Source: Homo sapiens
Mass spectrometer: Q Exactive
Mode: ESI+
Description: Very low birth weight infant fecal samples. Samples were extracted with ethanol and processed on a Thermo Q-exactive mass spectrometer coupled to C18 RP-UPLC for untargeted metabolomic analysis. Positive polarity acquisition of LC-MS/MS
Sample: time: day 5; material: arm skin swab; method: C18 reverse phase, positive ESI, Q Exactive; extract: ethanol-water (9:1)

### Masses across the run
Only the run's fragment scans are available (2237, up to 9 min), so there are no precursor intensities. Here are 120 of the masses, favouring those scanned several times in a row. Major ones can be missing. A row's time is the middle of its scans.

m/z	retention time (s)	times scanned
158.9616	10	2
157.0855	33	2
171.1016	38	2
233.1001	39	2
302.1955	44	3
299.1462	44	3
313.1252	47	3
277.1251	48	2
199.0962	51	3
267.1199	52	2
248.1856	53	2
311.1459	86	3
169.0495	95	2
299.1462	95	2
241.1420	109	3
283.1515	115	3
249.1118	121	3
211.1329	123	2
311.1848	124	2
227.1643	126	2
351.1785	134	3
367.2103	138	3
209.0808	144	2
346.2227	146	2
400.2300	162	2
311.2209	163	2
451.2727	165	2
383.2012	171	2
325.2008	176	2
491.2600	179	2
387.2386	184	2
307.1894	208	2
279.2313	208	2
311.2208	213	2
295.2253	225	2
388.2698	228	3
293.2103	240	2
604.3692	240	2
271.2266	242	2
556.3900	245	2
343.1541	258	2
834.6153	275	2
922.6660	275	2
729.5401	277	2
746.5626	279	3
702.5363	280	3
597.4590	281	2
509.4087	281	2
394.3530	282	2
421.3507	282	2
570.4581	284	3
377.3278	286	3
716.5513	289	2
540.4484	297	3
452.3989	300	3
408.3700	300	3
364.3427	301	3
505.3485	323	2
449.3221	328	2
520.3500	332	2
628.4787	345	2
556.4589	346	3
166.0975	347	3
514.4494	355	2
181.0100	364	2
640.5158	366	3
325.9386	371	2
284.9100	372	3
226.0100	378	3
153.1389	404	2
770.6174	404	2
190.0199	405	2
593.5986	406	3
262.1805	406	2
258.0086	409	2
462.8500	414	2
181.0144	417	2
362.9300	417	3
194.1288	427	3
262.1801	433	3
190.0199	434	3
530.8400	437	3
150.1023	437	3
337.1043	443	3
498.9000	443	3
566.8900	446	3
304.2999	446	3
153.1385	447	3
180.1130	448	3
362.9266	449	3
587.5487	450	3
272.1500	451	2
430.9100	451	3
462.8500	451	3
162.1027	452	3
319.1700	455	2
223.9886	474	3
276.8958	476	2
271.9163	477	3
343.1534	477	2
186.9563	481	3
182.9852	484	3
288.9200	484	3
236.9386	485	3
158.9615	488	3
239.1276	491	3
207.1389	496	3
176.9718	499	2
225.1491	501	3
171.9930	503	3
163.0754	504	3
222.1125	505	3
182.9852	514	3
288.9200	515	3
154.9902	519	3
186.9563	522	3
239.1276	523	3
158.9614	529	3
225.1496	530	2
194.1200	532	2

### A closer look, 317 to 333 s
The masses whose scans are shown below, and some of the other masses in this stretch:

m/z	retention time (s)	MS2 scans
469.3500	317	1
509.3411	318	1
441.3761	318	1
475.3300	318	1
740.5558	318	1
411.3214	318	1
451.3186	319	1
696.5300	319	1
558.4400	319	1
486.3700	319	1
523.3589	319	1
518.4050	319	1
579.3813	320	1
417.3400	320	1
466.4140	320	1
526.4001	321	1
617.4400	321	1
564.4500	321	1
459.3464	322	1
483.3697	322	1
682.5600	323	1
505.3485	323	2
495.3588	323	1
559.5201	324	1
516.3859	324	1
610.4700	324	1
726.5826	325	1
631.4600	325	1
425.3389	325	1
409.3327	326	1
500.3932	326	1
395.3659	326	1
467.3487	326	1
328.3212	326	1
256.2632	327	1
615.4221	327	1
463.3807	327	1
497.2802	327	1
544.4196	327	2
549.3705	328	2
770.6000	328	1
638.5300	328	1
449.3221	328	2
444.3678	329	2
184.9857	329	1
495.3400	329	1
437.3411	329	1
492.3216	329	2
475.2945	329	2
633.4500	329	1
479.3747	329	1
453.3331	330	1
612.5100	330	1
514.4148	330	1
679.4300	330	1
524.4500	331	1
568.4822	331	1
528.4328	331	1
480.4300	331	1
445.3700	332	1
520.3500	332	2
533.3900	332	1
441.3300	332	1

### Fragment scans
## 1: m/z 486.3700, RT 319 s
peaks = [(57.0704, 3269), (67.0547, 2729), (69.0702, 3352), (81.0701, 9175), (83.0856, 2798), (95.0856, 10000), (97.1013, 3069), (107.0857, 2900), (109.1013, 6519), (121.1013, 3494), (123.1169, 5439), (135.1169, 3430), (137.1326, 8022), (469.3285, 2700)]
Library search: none. Formula candidates: C27H53NO4P+, score 0.20. Fragments with one fitting formula: 137.1326 C10H17+, 135.1169 C10H15+, 123.1169 C9H15+, 109.1013 C8H13+, 107.0857 C8H11+, 97.1013 C7H13+, 95.0856 C7H11+, 83.0856 C6H11+, 81.0701 C6H9+, 69.0702 C5H9+, 67.0547 C5H7+, 57.0704 C4H9+.

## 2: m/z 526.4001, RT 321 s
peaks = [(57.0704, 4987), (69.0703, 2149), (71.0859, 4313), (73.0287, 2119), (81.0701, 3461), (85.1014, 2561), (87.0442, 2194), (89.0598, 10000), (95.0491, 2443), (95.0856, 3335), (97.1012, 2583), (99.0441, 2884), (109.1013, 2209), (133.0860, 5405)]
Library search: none. No formula scored well. Fragments with one fitting formula: 109.1013 C8H13+, 97.1012 C7H13+, 95.0856 C7H11+, 89.0598 C4H9O2+, 87.0442 C4H7O2+, 85.1014 C6H13+, 81.0701 C6H9+, 73.0287 C3H5O2+, 71.0859 C5H11+, 69.0703 C5H9+, 57.0704 C4H9+. Possible markers: 89.0598 (polyethylene glycol unit).

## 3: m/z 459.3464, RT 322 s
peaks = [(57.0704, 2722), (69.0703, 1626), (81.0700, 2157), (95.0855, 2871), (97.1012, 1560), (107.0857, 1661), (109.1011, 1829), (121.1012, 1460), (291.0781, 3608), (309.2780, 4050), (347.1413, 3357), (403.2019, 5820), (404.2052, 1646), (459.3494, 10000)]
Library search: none. No formula scored well. Fragments with one fitting formula: 109.1011 C8H13+, 107.0857 C8H11+, 97.1012 C7H13+, 95.0855 C7H11+, 81.0700 C6H9+, 69.0703 C5H9+, 57.0704 C4H9+.

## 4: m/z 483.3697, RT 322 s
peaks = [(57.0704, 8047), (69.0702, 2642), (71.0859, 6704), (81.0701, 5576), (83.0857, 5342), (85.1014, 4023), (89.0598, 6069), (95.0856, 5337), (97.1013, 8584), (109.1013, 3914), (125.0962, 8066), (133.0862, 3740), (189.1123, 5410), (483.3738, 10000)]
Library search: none. Formula candidates: C28H51O6+, score 0.48. Fragments with one fitting formula: 109.1013 C8H13+, 97.1013 C7H13+, 95.0856 C7H11+, 89.0598 C4H9O2+, 85.1014 C6H13+, 83.0857 C6H11+, 81.0701 C6H9+, 71.0859 C5H11+, 69.0702 C5H9+, 57.0704 C4H9+. Possible markers: 89.0598 (polyethylene glycol unit).

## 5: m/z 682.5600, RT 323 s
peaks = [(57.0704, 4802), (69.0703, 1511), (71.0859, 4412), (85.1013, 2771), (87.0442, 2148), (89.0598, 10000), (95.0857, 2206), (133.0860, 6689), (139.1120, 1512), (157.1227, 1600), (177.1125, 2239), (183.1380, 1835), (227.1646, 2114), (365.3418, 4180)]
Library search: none. No formula scored well. Fragments with one fitting formula: 95.0857 C7H11+, 89.0598 C4H9O2+, 87.0442 C4H7O2+, 85.1013 C6H13+, 71.0859 C5H11+, 69.0703 C5H9+, 57.0704 C4H9+. Possible markers: 89.0598 (polyethylene glycol unit).

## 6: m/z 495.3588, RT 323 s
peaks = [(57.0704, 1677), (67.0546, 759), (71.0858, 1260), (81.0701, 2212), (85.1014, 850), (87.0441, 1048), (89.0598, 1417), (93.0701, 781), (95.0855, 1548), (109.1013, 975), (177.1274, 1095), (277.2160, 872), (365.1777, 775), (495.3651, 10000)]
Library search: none. No formula scored well. Fragments with one fitting formula: 109.1013 C8H13+, 95.0855 C7H11+, 93.0701 C7H9+, 89.0598 C4H9O2+, 87.0441 C4H7O2+, 85.1014 C6H13+, 81.0701 C6H9+, 71.0858 C5H11+, 67.0546 C5H7+, 57.0704 C4H9+. Possible markers: 89.0598 (polyethylene glycol unit).

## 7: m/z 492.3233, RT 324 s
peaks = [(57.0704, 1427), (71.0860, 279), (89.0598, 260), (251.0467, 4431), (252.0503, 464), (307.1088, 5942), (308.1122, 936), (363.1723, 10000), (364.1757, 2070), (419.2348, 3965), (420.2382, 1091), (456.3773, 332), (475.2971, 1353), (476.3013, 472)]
Tentatively bis(2,4-ditert-butylphenyl) hydrogen phosphate, CC(C)(C)c1ccc(OP(=O)(O)Oc2ccc(C(C)(C)C)cc2C(C)(C)C)c(C(C)(C)C)c1 (C28H43O4P, [M+NH4]+). (p = 0.64).
Annotated peaks: 475.2971: C28H44O4P+ (NH3 lost) | 419.2348: C24H36O4P+ (C4H11N lost) | 363.1723: C20H28O4P+ | 307.1088: C16H20O4P+ | 251.0467: C12H12O4P+ | 57.0704: C4H9+
Candidates for C28H43O4P [M+NH4]+, with the chance of each: bis(2,4-ditert-butylphenyl) hydrogen phosphate, CC(C)(C)c1ccc(OP(=O)(O)Oc2ccc(C(C)(C)C)cc2C(C)(C)C)c(C(C)(C)C)c1: 0.64 | bis(2,6-ditert-butylphenyl) hydrogen phosphate, CC(C)(C)c1cccc(C(C)(C)C)c1OP(=O)(O)Oc1c(C(C)(C)C)cccc1C(C)(C)C: 0.04 | bis(3,5-ditert-butylphenyl) hydrogen phosphate, CC(C)(C)c1cc(OP(=O)(O)Oc2cc(C(C)(C)C)cc(C(C)(C)C)c2)cc(C(C)(C)C)c1: 0.03 | not listed: 0.29

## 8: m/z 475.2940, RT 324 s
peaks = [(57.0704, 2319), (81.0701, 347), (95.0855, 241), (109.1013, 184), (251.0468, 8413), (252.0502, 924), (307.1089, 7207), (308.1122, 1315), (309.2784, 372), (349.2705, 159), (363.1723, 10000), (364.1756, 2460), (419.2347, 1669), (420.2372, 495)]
Appears at about the same time as scan 7, and the two masses fit one molecule, C28H43O4P, as [M+NH4]+ there and [M+H]+ here. Tentatively bis(2,4-ditert-butylphenyl) hydrogen phosphate, CC(C)(C)c1ccc(OP(=O)(O)Oc2ccc(C(C)(C)C)cc2C(C)(C)C)c(C(C)(C)C)c1 (C28H43O4P, [M+H]+). (p = 0.56).
Annotated peaks: 419.2347: C24H36O4P+ (C4H8 lost) | 363.1723: C20H28O4P+ | 307.1089: C16H20O4P+ | 251.0468: C12H12O4P+ | 57.0704: C4H9+
Candidates for C28H43O4P [M+H]+, with the chance of each: bis(2,4-ditert-butylphenyl) hydrogen phosphate, CC(C)(C)c1ccc(OP(=O)(O)Oc2ccc(C(C)(C)C)cc2C(C)(C)C)c(C(C)(C)C)c1: 0.56 | not listed: 0.44

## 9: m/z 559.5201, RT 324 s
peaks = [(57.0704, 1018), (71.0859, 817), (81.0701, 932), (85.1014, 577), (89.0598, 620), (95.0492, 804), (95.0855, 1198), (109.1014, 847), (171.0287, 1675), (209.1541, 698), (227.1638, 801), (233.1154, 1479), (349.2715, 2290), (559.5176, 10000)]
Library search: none. No formula scored well. Fragments with one fitting formula: 109.1014 C8H13+, 95.0855 C7H11+, 89.0598 C4H9O2+, 85.1014 C6H13+, 81.0701 C6H9+, 71.0859 C5H11+, 57.0704 C4H9+. Possible markers: 89.0598 (polyethylene glycol unit).

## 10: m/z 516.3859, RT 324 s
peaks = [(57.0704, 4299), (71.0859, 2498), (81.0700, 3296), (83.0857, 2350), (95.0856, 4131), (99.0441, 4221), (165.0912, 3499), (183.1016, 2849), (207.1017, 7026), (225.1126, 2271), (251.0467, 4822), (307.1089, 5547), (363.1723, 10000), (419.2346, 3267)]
Tentative composition C28H54NO7+. A better scan would help confirm this. (p = 0.86).
Annotated peaks: 225.1126: C12H17O4+ | 207.1017: C12H15O3+ | 183.1016: C10H15O3+ | 165.0912: C10H13O2+ | 99.0441: C5H7O2+ | 95.0856: C7H11+ | 83.0857: C6H11+ | 81.0700: C6H9+ | 71.0859: C5H11+ | 57.0704: C4H9+

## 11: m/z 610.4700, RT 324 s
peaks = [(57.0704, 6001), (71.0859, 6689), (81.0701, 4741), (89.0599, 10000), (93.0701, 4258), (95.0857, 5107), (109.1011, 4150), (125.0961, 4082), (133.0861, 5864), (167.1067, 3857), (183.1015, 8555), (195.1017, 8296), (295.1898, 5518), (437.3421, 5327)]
Tentative composition C35H64NO7+. (p = 0.54).
Annotated peaks: 295.1898: C17H27O4+ | 195.1017: C11H15O3+ | 183.1015: C10H15O3+ | 167.1067: C10H15O2+ | 109.1011: C8H13+ | 95.0857: C7H11+ | 93.0701: C7H9+ | 81.0701: C6H9+ | 71.0859: C5H11+ | 57.0704: C4H9+
Candidates for C35H60O7 [M+NH4]+, with the chance of each: CCCCCCCCCCCCC(O)C1CCC(C(O)CCCCC(=O)CC2CCCC(CC3=CC(C)OC3=O)O2)O1: 0.20 | CCCCCCCCC(O)C1CCC(C2CCC(C(O)CCCCC(=O)CCCCCCCC3=CC(C)OC3=O)O2)O1: 0.05 | not listed: 0.75

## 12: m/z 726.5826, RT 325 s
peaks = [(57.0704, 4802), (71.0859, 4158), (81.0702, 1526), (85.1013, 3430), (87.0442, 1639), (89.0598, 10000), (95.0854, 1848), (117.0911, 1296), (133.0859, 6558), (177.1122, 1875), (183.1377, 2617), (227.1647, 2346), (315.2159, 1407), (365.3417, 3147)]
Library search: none. No formula scored well. Fragments with one fitting formula: 95.0854 C7H11+, 89.0598 C4H9O2+, 87.0442 C4H7O2+, 85.1013 C6H13+, 81.0702 C6H9+, 71.0859 C5H11+, 57.0704 C4H9+. Possible markers: 89.0598 (polyethylene glycol unit).

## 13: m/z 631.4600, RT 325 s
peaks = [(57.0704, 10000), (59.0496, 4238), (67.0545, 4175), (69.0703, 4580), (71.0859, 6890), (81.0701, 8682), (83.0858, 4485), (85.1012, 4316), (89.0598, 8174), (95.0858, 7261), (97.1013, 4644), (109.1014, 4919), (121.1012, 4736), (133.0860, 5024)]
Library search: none. No formula scored well. Fragments with one fitting formula: 109.1014 C8H13+, 97.1013 C7H13+, 95.0858 C7H11+, 89.0598 C4H9O2+, 85.1012 C6H13+, 83.0858 C6H11+, 81.0701 C6H9+, 71.0859 C5H11+, 69.0703 C5H9+, 67.0545 C5H7+, 59.0496 C3H7O+, 57.0704 C4H9+. Possible markers: 89.0598 (polyethylene glycol unit).

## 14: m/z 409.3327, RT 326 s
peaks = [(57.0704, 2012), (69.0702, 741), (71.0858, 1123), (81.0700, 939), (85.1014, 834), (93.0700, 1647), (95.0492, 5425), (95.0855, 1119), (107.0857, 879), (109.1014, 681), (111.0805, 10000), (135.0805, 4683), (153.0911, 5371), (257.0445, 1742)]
C25H45O4+; most likely C25H44O4 as [M+H]+. No structure assigned. (p = 0.76).
Annotated peaks: 153.0911: C9H13O2+ | 135.0805: C9H11O+ | 111.0805: C7H11O+ | 109.1014: C8H13+ | 107.0857: C8H11+ | 95.0855: C7H11+ | 95.0492: C6H7O+ | 93.0700: C7H9+ | 85.1014: C6H13+ | 81.0700: C6H9+ | 71.0858: C5H11+ | 69.0702: C5H9+ | 57.0704: C4H9+

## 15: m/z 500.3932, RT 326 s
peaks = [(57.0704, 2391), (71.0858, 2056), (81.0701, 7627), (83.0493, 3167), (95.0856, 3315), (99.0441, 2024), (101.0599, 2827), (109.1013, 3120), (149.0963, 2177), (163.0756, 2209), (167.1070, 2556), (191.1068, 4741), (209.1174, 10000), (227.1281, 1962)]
C28H54NO6+; most likely C28H50O6 as [M+NH4]+. No structure assigned. A better scan would help confirm this. (p = 0.72).
Annotated peaks: 227.1281: C12H19O4+ | 209.1174: C12H17O3+ | 191.1068: C12H15O2+ | 167.1070: C10H15O2+ | 163.0756: C10H11O2+ | 149.0963: C10H13O+ | 109.1013: C8H13+ | 101.0599: C5H9O2+ | 99.0441: C5H7O2+ | 95.0856: C7H11+ | 83.0493: C5H7O+ | 81.0701: C6H9+ | 71.0858: C5H11+ | 57.0704: C4H9+

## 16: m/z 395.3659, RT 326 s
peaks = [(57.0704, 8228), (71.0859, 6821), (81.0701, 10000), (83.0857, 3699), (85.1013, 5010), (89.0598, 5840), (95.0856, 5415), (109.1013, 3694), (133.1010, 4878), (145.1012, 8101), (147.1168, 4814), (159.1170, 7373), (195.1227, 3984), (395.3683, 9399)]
C29H47+; most likely C29H50O2 as [M+H-2H2O]+. No structure assigned. (p = 0.85). Likely class: Steroids and steroid derivatives.
Annotated peaks: 395.3683: C29H47+ precursor | 159.1170: C12H15+ | 147.1168: C11H15+ | 145.1012: C11H13+ | 133.1010: C10H13+ | 109.1013: C8H13+ | 95.0856: C7H11+ | 85.1013: C6H13+ | 83.0857: C6H11+ | 81.0701: C6H9+ | 71.0859: C5H11+ | 57.0704: C4H9+

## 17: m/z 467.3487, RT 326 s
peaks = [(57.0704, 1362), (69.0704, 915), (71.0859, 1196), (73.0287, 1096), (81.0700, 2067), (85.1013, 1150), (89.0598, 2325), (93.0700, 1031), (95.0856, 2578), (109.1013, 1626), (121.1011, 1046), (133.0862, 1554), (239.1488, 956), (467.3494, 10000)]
Tentative composition C29H48NaO3+. This ion alone may not settle the call. (p = 0.78).
Annotated peaks: 467.3494: C29H48NaO3+ precursor | 109.1013: C8H13+ | 95.0856: C7H11+ | 93.0700: C7H9+ | 85.1013: C6H13+ | 81.0700: C6H9+ | 73.0287: C3H5O2+ | 71.0859: C5H11+ | 69.0704: C5H9+ | 57.0704: C4H9+

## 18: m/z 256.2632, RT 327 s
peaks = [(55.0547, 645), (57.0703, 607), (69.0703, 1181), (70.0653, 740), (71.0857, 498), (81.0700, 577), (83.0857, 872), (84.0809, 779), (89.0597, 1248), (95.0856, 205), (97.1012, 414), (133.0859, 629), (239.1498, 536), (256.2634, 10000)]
C16H34NO+; most likely C16H33NO as [M+H]+. No structure assigned. (p = 0.70).
Annotated peaks: 256.2634: C16H34NO+ precursor | 97.1012: C7H13+ | 95.0856: C7H11+ | 84.0809: C5H10N+ | 83.0857: C6H11+ | 81.0700: C6H9+ | 71.0857: C5H11+ | 70.0653: C4H8N+ | 69.0703: C5H9+ | 57.0703: C4H9+ | 55.0547: C4H7+

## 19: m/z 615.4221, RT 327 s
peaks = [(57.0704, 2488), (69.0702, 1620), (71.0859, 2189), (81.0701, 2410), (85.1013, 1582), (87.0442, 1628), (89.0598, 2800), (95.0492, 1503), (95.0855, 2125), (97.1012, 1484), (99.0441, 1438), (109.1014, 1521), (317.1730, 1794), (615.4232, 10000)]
C35H60NaO7+; most likely C35H60O7 as [M+Na]+. No structure assigned. A better scan would help confirm this. (p = 0.71).
Annotated peaks: 615.4232: C35H60NaO7+ precursor | 109.1014: C8H13+ | 99.0441: C5H7O2+ | 97.1012: C7H13+ | 95.0855: C7H11+ | 95.0492: C6H7O+ | 87.0442: C4H7O2+ | 85.1013: C6H13+ | 81.0701: C6H9+ | 71.0859: C5H11+ | 69.0702: C5H9+ | 57.0704: C4H9+

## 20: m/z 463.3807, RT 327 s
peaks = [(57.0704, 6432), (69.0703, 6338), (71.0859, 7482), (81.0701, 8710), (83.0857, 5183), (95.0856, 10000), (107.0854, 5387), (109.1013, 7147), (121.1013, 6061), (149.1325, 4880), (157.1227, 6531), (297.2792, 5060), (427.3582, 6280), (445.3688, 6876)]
C29H51O4+; most likely C29H50O4 as [M+H]+. No structure assigned. A better scan would help confirm this. (p = 0.83).
Annotated peaks: 445.3688: C29H49O3+ (H2O lost) | 427.3582: C29H47O2+ (2 H2O lost) | 297.2792: C19H37O2+ | 157.1227: C9H17O2+ | 149.1325: C11H17+ | 109.1013: C8H13+ | 107.0854: C8H11+ | 95.0856: C7H11+ | 83.0857: C6H11+ | 81.0701: C6H9+ | 71.0859: C5H11+ | 69.0703: C5H9+ | 57.0704: C4H9+
Candidates for C29H50O4 [M+H]+, with the chance of each: CCC(CCC(C)C1CCC2C3COC(=O)C4CC(O)C(O)CC4(C)C3CCC12C)C(C)C: 0.17 | 5alpha,6beta-dihydroxycholestan-3beta-yl acetate, CC(=O)OC1CCC2(C)C3CCC4(C)C(C(C)CCCC(C)C)CCC4C3CC(O)C2(O)C1: 0.11 | CC(=O)C12OC(C)(CCCC(C)CCCC(C)CCCC(C)C)CCC1(O)C(=O)C(C)=C2C: 0.04 | COC(=O)CC1CCC2C(CCC3(C)C(C(C)CCCC(C)C)CCC23)C1(C)CC(=O)OC: 0.04 | CC(=O)OC1CC2C3CCC(C(C)CCCC(C)C)C3(C)CCC2C2(C)CCC(O)CC12O: 0.03 | not listed: 0.61

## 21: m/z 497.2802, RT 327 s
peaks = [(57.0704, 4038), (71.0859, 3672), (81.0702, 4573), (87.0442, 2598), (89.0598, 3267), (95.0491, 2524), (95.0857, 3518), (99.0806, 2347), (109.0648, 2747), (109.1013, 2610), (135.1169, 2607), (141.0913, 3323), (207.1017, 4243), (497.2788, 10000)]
Comes out with scan 7, and together they fit one molecule, C28H43O4P, as [M+NH4]+ there and [M+Na]+ here. So this ion is probably C28H43NaO4P+.
Annotated peaks: 497.2788: C28H43NaO4P+ precursor | 135.1169: C10H15+ | 109.1013: C8H13+ | 109.0648: C7H9O+ | 99.0806: C6H11O+ | 95.0857: C7H11+ | 95.0491: C6H7O+ | 81.0702: C6H9+ | 71.0859: C5H11+ | 57.0704: C4H9+

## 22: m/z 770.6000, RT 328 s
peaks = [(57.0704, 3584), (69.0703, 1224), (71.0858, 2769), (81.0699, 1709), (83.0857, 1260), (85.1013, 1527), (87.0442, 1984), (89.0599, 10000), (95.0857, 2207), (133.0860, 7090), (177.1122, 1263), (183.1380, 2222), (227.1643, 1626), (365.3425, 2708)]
C40H84NO12+; most likely C40H80O12 as [M+NH4]+. No structure assigned. A better scan would help confirm this. (p = 0.90).
Annotated peaks: 365.3425: C24H45O2+ | 227.1643: C13H23O3+ | 183.1380: C11H19O2+ | 177.1122: C8H17O4+ | 133.0860: C6H13O3+ | 95.0857: C7H11+ | 89.0599: C4H9O2+ | 87.0442: C4H7O2+ | 85.1013: C6H13+ | 83.0857: C6H11+ | 81.0699: C6H9+ | 71.0858: C5H11+ | 69.0703: C5H9+ | 57.0704: C4H9+
Candidates for C40H80O12 [M+NH4]+, with the chance of each: CCCCCCCCC=CCCCCCCCCOCCOCCOCCOCCOCCOCCOCCOCCOCCOCCOCCO (in silico): 0.18 | not listed: 0.82

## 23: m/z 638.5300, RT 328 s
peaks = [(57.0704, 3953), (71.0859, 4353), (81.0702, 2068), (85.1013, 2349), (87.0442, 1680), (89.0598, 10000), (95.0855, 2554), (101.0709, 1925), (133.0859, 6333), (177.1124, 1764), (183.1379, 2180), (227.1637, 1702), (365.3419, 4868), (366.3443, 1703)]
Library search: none. No formula scored well. Fragments with one fitting formula: 101.0709 C4H9N2O+, 95.0855 C7H11+, 89.0598 C4H9O2+, 87.0442 C4H7O2+, 85.1013 C6H13+, 81.0702 C6H9+, 71.0859 C5H11+, 57.0704 C4H9+. Possible markers: 89.0598 (polyethylene glycol unit).

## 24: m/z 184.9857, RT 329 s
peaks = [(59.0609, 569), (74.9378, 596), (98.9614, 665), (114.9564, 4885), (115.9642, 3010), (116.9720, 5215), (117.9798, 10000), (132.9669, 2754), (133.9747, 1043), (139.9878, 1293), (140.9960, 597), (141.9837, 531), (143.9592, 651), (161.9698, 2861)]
Reads as inorganic or metal-containing ion. (p = 0.80)

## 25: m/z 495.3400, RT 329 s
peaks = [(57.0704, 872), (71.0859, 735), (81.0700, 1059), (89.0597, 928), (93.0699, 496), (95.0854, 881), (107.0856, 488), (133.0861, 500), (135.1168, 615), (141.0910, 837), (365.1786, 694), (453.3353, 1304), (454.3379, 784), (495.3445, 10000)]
C30H48NaO4+; most likely C30H48O4 as [M+Na]+. No structure assigned. (p = 0.73).
Annotated peaks: 495.3445: C30H48NaO4+ precursor | 453.3353: C28H46NaO3+ (C2H2O lost) | 141.0910: C8H13O2+ | 135.1168: C10H15+ | 107.0856: C8H11+ | 95.0854: C7H11+ | 93.0699: C7H9+ | 81.0700: C6H9+ | 71.0859: C5H11+ | 57.0704: C4H9+
Candidates for C30H48O4 [M+Na]+, with the chance of each: CC(=O)Oc1cccc(CC=C(C)CCCC(C)CCCC(C)CCCC(C)C)c1OC(C)=O: 0.08 | CC(=O)Oc1ccc(CC=C(C)CCCC(C)CCCC(C)CCCC(C)C)cc1OC(C)=O: 0.06 | CC(=O)Oc1ccc(OC(C)=O)c(CC=C(C)CCCC(C)CCCC(C)CCCC(C)C)c1: 0.05 | not listed: 0.81

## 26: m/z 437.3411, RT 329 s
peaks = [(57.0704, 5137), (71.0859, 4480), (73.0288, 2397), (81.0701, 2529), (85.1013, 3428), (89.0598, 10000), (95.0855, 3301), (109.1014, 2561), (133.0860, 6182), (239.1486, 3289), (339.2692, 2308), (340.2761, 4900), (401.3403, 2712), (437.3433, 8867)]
Tentative composition C30H45O2+. This ion alone may not settle the call. (p = 0.80).
Annotated peaks: 437.3433: C30H45O2+ precursor | 340.2761: C24H36O+• | 339.2692: C24H35O+ (C6H10O lost) | 109.1014: C8H13+ | 95.0855: C7H11+ | 85.1013: C6H13+ | 81.0701: C6H9+ | 73.0288: C3H5O2+ | 71.0859: C5H11+ | 57.0704: C4H9+

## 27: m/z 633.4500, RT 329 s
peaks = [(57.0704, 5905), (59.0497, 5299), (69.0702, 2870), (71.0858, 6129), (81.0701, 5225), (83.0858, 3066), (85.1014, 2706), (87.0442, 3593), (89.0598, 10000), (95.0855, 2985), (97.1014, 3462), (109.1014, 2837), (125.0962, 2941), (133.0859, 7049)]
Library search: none. Formula candidates: C34H66O8P+, score 0.27. Fragments with one fitting formula: 109.1014 C8H13+, 97.1014 C7H13+, 95.0855 C7H11+, 89.0598 C4H9O2+, 87.0442 C4H7O2+, 85.1014 C6H13+, 83.0858 C6H11+, 81.0701 C6H9+, 71.0858 C5H11+, 69.0702 C5H9+, 59.0497 C3H7O+, 57.0704 C4H9+. Possible markers: 89.0598 (polyethylene glycol unit).

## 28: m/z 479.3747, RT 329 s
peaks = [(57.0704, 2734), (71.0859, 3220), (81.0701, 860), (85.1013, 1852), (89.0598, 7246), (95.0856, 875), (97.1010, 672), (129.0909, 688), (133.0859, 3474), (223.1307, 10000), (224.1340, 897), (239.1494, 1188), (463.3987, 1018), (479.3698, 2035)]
Tentative composition C27H52NaO5+. (p = 0.78).
Annotated peaks: 479.3698: C27H52NaO5+ precursor | 223.1307: C11H20NaO3+ | 129.0909: C7H13O2+ | 97.1010: C7H13+ | 95.0856: C7H11+ | 85.1013: C6H13+ | 81.0701: C6H9+ | 71.0859: C5H11+ | 57.0704: C4H9+

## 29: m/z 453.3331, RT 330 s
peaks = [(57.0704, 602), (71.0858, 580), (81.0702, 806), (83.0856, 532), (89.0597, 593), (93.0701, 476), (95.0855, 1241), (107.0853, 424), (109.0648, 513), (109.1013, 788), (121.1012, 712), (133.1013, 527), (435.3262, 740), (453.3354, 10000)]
Ion formula C30H45O3+; adduct and structure open. A better scan would help confirm this. (p = 0.93).
Annotated peaks: 453.3354: C30H45O3+ precursor | 435.3262: C30H43O2+ (H2O lost) | 133.1013: C10H13+ | 109.1013: C8H13+ | 109.0648: C7H9O+ | 107.0853: C8H11+ | 95.0855: C7H11+ | 93.0701: C7H9+ | 83.0856: C6H11+ | 81.0702: C6H9+ | 71.0858: C5H11+ | 57.0704: C4H9+

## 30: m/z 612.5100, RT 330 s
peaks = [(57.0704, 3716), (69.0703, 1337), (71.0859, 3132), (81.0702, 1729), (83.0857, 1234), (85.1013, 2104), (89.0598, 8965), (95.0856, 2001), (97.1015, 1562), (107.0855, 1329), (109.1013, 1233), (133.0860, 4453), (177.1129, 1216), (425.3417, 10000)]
C32H70NO9+; most likely C32H66O9 as [M+NH4]+. No structure assigned. (p = 0.81).
Annotated peaks: 109.1013: C8H13+ | 107.0855: C8H11+ | 97.1015: C7H13+ | 95.0856: C7H11+ | 85.1013: C6H13+ | 83.0857: C6H11+ | 81.0702: C6H9+ | 71.0859: C5H11+ | 69.0703: C5H9+ | 57.0704: C4H9+
Candidates for C32H66O9 [M+NH4]+, with the chance of each: CCCCCCCCCCCCCCCCOCCOCCOCCOCCOCCOCCOCCOCCO: 0.47 | not listed: 0.53

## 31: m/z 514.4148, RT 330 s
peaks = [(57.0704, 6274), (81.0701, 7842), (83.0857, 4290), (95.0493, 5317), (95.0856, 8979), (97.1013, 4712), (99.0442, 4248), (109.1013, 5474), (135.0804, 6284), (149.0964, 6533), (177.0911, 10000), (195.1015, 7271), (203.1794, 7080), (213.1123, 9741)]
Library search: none. No formula scored well. Fragments with one fitting formula: 109.1013 C8H13+, 97.1013 C7H13+, 95.0856 C7H11+, 83.0857 C6H11+, 81.0701 C6H9+, 57.0704 C4H9+.

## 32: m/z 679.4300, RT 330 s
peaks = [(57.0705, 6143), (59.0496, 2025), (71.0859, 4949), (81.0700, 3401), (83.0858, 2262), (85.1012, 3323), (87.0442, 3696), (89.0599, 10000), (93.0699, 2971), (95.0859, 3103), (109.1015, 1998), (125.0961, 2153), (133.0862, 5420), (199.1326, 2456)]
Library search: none. Formula candidates: C38H64O8P+, score 0.12. Fragments with one fitting formula: 109.1015 C8H13+, 95.0859 C7H11+, 93.0699 C7H9+, 89.0599 C4H9O2+, 87.0442 C4H7O2+, 85.1012 C6H13+, 83.0858 C6H11+, 81.0700 C6H9+, 71.0859 C5H11+, 59.0496 C3H7O+, 57.0705 C4H9+. Possible markers: 89.0599 (polyethylene glycol unit).

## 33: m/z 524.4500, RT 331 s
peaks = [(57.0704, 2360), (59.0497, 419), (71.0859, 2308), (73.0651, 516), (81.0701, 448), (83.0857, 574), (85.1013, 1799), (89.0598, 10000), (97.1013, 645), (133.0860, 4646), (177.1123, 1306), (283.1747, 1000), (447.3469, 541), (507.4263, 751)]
[M+NH4]+ of C28H58O7; a weak lead is CCCCCCCCCCCCCCCCOCCOCCOCCOCCOCCOCCO or something close to it. (p = 0.64).
Annotated peaks: 507.4263: C28H59O7+ (NH3 lost) | 283.1747: C12H27O7+ | 97.1013: C7H13+ | 85.1013: C6H13+ | 83.0857: C6H11+ | 81.0701: C6H9+ | 73.0651: C4H9O+ | 71.0859: C5H11+ | 59.0497: C3H7O+ | 57.0704: C4H9+

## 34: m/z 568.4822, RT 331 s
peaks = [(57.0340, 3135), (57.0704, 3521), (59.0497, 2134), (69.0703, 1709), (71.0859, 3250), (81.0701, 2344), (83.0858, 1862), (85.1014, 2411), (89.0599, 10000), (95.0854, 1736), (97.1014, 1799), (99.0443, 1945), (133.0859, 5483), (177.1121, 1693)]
C30H66NO8+; most likely C30H62O8 as [M+NH4]+. No structure assigned. A better scan would help confirm this. (p = 0.84).
Annotated peaks: 99.0443: C5H7O2+ | 97.1014: C7H13+ | 95.0854: C7H11+ | 85.1014: C6H13+ | 83.0858: C6H11+ | 81.0701: C6H9+ | 71.0859: C5H11+ | 69.0703: C5H9+ | 59.0497: C3H7O+ | 57.0704: C4H9+ | 57.0340: C3H5O+
Candidates for C30H62O8 [M+NH4]+, with the chance of each: CCCCCCCCCCCCCCCCOCCOCCOCCOCCOCCOCCOCCO: 0.04 | CCCCCCCCCCCCCCCCOCC(COCCOCCOCCOCCOCCO)OC (in silico): 0.04 | CCCCCCCCCCCCCCOCC(C)OCC(C)OCCOCCOCCOCCOCCO: 0.03 | not listed: 0.89

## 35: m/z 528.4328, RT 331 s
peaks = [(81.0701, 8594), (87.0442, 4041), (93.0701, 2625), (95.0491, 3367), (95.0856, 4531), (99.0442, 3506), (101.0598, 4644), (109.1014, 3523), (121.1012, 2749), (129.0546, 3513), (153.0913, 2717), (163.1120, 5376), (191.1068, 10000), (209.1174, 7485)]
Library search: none. No formula scored well. Fragments with one fitting formula: 109.1014 C8H13+, 95.0856 C7H11+, 93.0701 C7H9+, 87.0442 C4H7O2+, 81.0701 C6H9+.

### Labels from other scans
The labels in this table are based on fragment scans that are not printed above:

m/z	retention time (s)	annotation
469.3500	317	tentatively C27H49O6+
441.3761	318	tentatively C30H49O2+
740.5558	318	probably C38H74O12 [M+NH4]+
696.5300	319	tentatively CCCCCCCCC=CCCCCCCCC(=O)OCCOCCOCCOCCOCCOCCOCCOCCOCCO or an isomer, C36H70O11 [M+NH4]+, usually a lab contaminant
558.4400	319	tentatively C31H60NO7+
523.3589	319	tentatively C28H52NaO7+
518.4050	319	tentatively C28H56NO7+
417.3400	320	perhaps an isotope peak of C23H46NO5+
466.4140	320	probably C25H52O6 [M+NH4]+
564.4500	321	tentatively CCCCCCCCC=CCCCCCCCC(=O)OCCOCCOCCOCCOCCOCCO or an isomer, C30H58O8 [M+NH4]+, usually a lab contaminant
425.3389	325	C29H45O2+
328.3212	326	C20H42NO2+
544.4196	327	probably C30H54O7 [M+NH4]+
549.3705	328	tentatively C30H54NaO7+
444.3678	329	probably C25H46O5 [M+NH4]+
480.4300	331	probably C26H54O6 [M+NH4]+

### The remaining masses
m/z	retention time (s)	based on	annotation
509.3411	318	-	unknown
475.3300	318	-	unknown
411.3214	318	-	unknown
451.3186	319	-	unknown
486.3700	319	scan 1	unknown
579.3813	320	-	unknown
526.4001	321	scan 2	unknown
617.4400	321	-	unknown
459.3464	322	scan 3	unknown
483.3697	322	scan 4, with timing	probably [M+H]+ of the molecule that gives 500.3932 (C28H50O6)
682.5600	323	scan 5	unknown
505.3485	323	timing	probably [M+Na]+ of the molecule that gives 500.3932 (C28H50O6)
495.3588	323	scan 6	unknown
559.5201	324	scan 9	unknown
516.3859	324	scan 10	tentatively C28H54NO7+
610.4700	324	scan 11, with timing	probably [M+NH4]+ of the molecule that gives 615.4221 (C35H60O7)
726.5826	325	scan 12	unknown
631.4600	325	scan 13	unknown
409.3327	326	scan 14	probably C25H44O4 [M+H]+
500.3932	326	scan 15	probably C28H50O6 [M+NH4]+
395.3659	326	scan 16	probably C29H50O2 [M+H-2H2O]+
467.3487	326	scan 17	tentatively C29H48NaO3+
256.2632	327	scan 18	probably C16H33NO [M+H]+
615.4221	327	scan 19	probably C35H60O7 [M+Na]+
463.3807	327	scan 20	probably C29H50O4 [M+H]+
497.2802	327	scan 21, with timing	probably [M+Na]+ of the molecule that gives 475.2945 (C28H43O4P), usually a lab contaminant
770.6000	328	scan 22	probably C40H80O12 [M+NH4]+
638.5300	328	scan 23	unknown
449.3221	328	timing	probably [M+Na]+ of the molecule that gives 444.3678 (C25H46O5)
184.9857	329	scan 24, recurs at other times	probably an inorganic or metal-containing ion (perhaps background, or a peak's tail)
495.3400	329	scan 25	probably C30H48O4 [M+Na]+
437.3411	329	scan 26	tentatively C30H45O2+
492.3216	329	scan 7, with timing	probably [M+NH4]+ of the molecule that gives 475.2945 (C28H43O4P), usually a lab contaminant
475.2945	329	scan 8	tentatively bis(2,4-ditert-butylphenyl) hydrogen phosphate, C28H43O4P [M+H]+, usually a lab contaminant
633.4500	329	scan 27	unknown
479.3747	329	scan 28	tentatively C27H52NaO5+
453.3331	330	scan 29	probably C30H45O3+
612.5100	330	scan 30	probably C32H66O9 [M+NH4]+
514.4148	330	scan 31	unknown
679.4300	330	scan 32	unknown
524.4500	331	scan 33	tentatively CCCCCCCCCCCCCCCCOCCOCCOCCOCCOCCOCCO or an isomer, C28H58O7 [M+NH4]+, usually a lab contaminant
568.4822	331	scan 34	probably C30H62O8 [M+NH4]+
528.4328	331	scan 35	unknown
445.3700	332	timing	probably [M+H-H2O]+ of the molecule that gives 463.3807 (C29H50O4)
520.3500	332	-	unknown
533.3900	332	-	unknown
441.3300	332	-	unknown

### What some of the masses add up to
- At 326 s, 3 masses probably come from one molecule, C28H50O6: 500.3932 [M+NH4]+, 483.3697 [M+H]+ and 505.3485 [M+Na]+.
- At 327 s, 2 masses probably come from one molecule, C35H60O7: 615.4221 [M+Na]+ and 610.4700 [M+NH4]+.
- At 327 s, 2 masses probably come from one molecule, C29H50O4: 463.3807 [M+H]+ and 445.3700 [M+H-H2O]+.
- At 329 s, 2 masses probably come from one molecule, C25H46O5: 444.3678 [M+NH4]+ and 449.3221 [M+Na]+.
- At 329 s, 3 masses probably come from one molecule, tentatively bis(2,4-ditert-butylphenyl) hydrogen phosphate (C28H43O4P), usually a lab contaminant: 475.2945 [M+H]+, 497.2802 [M+Na]+ and 492.3216 [M+NH4]+.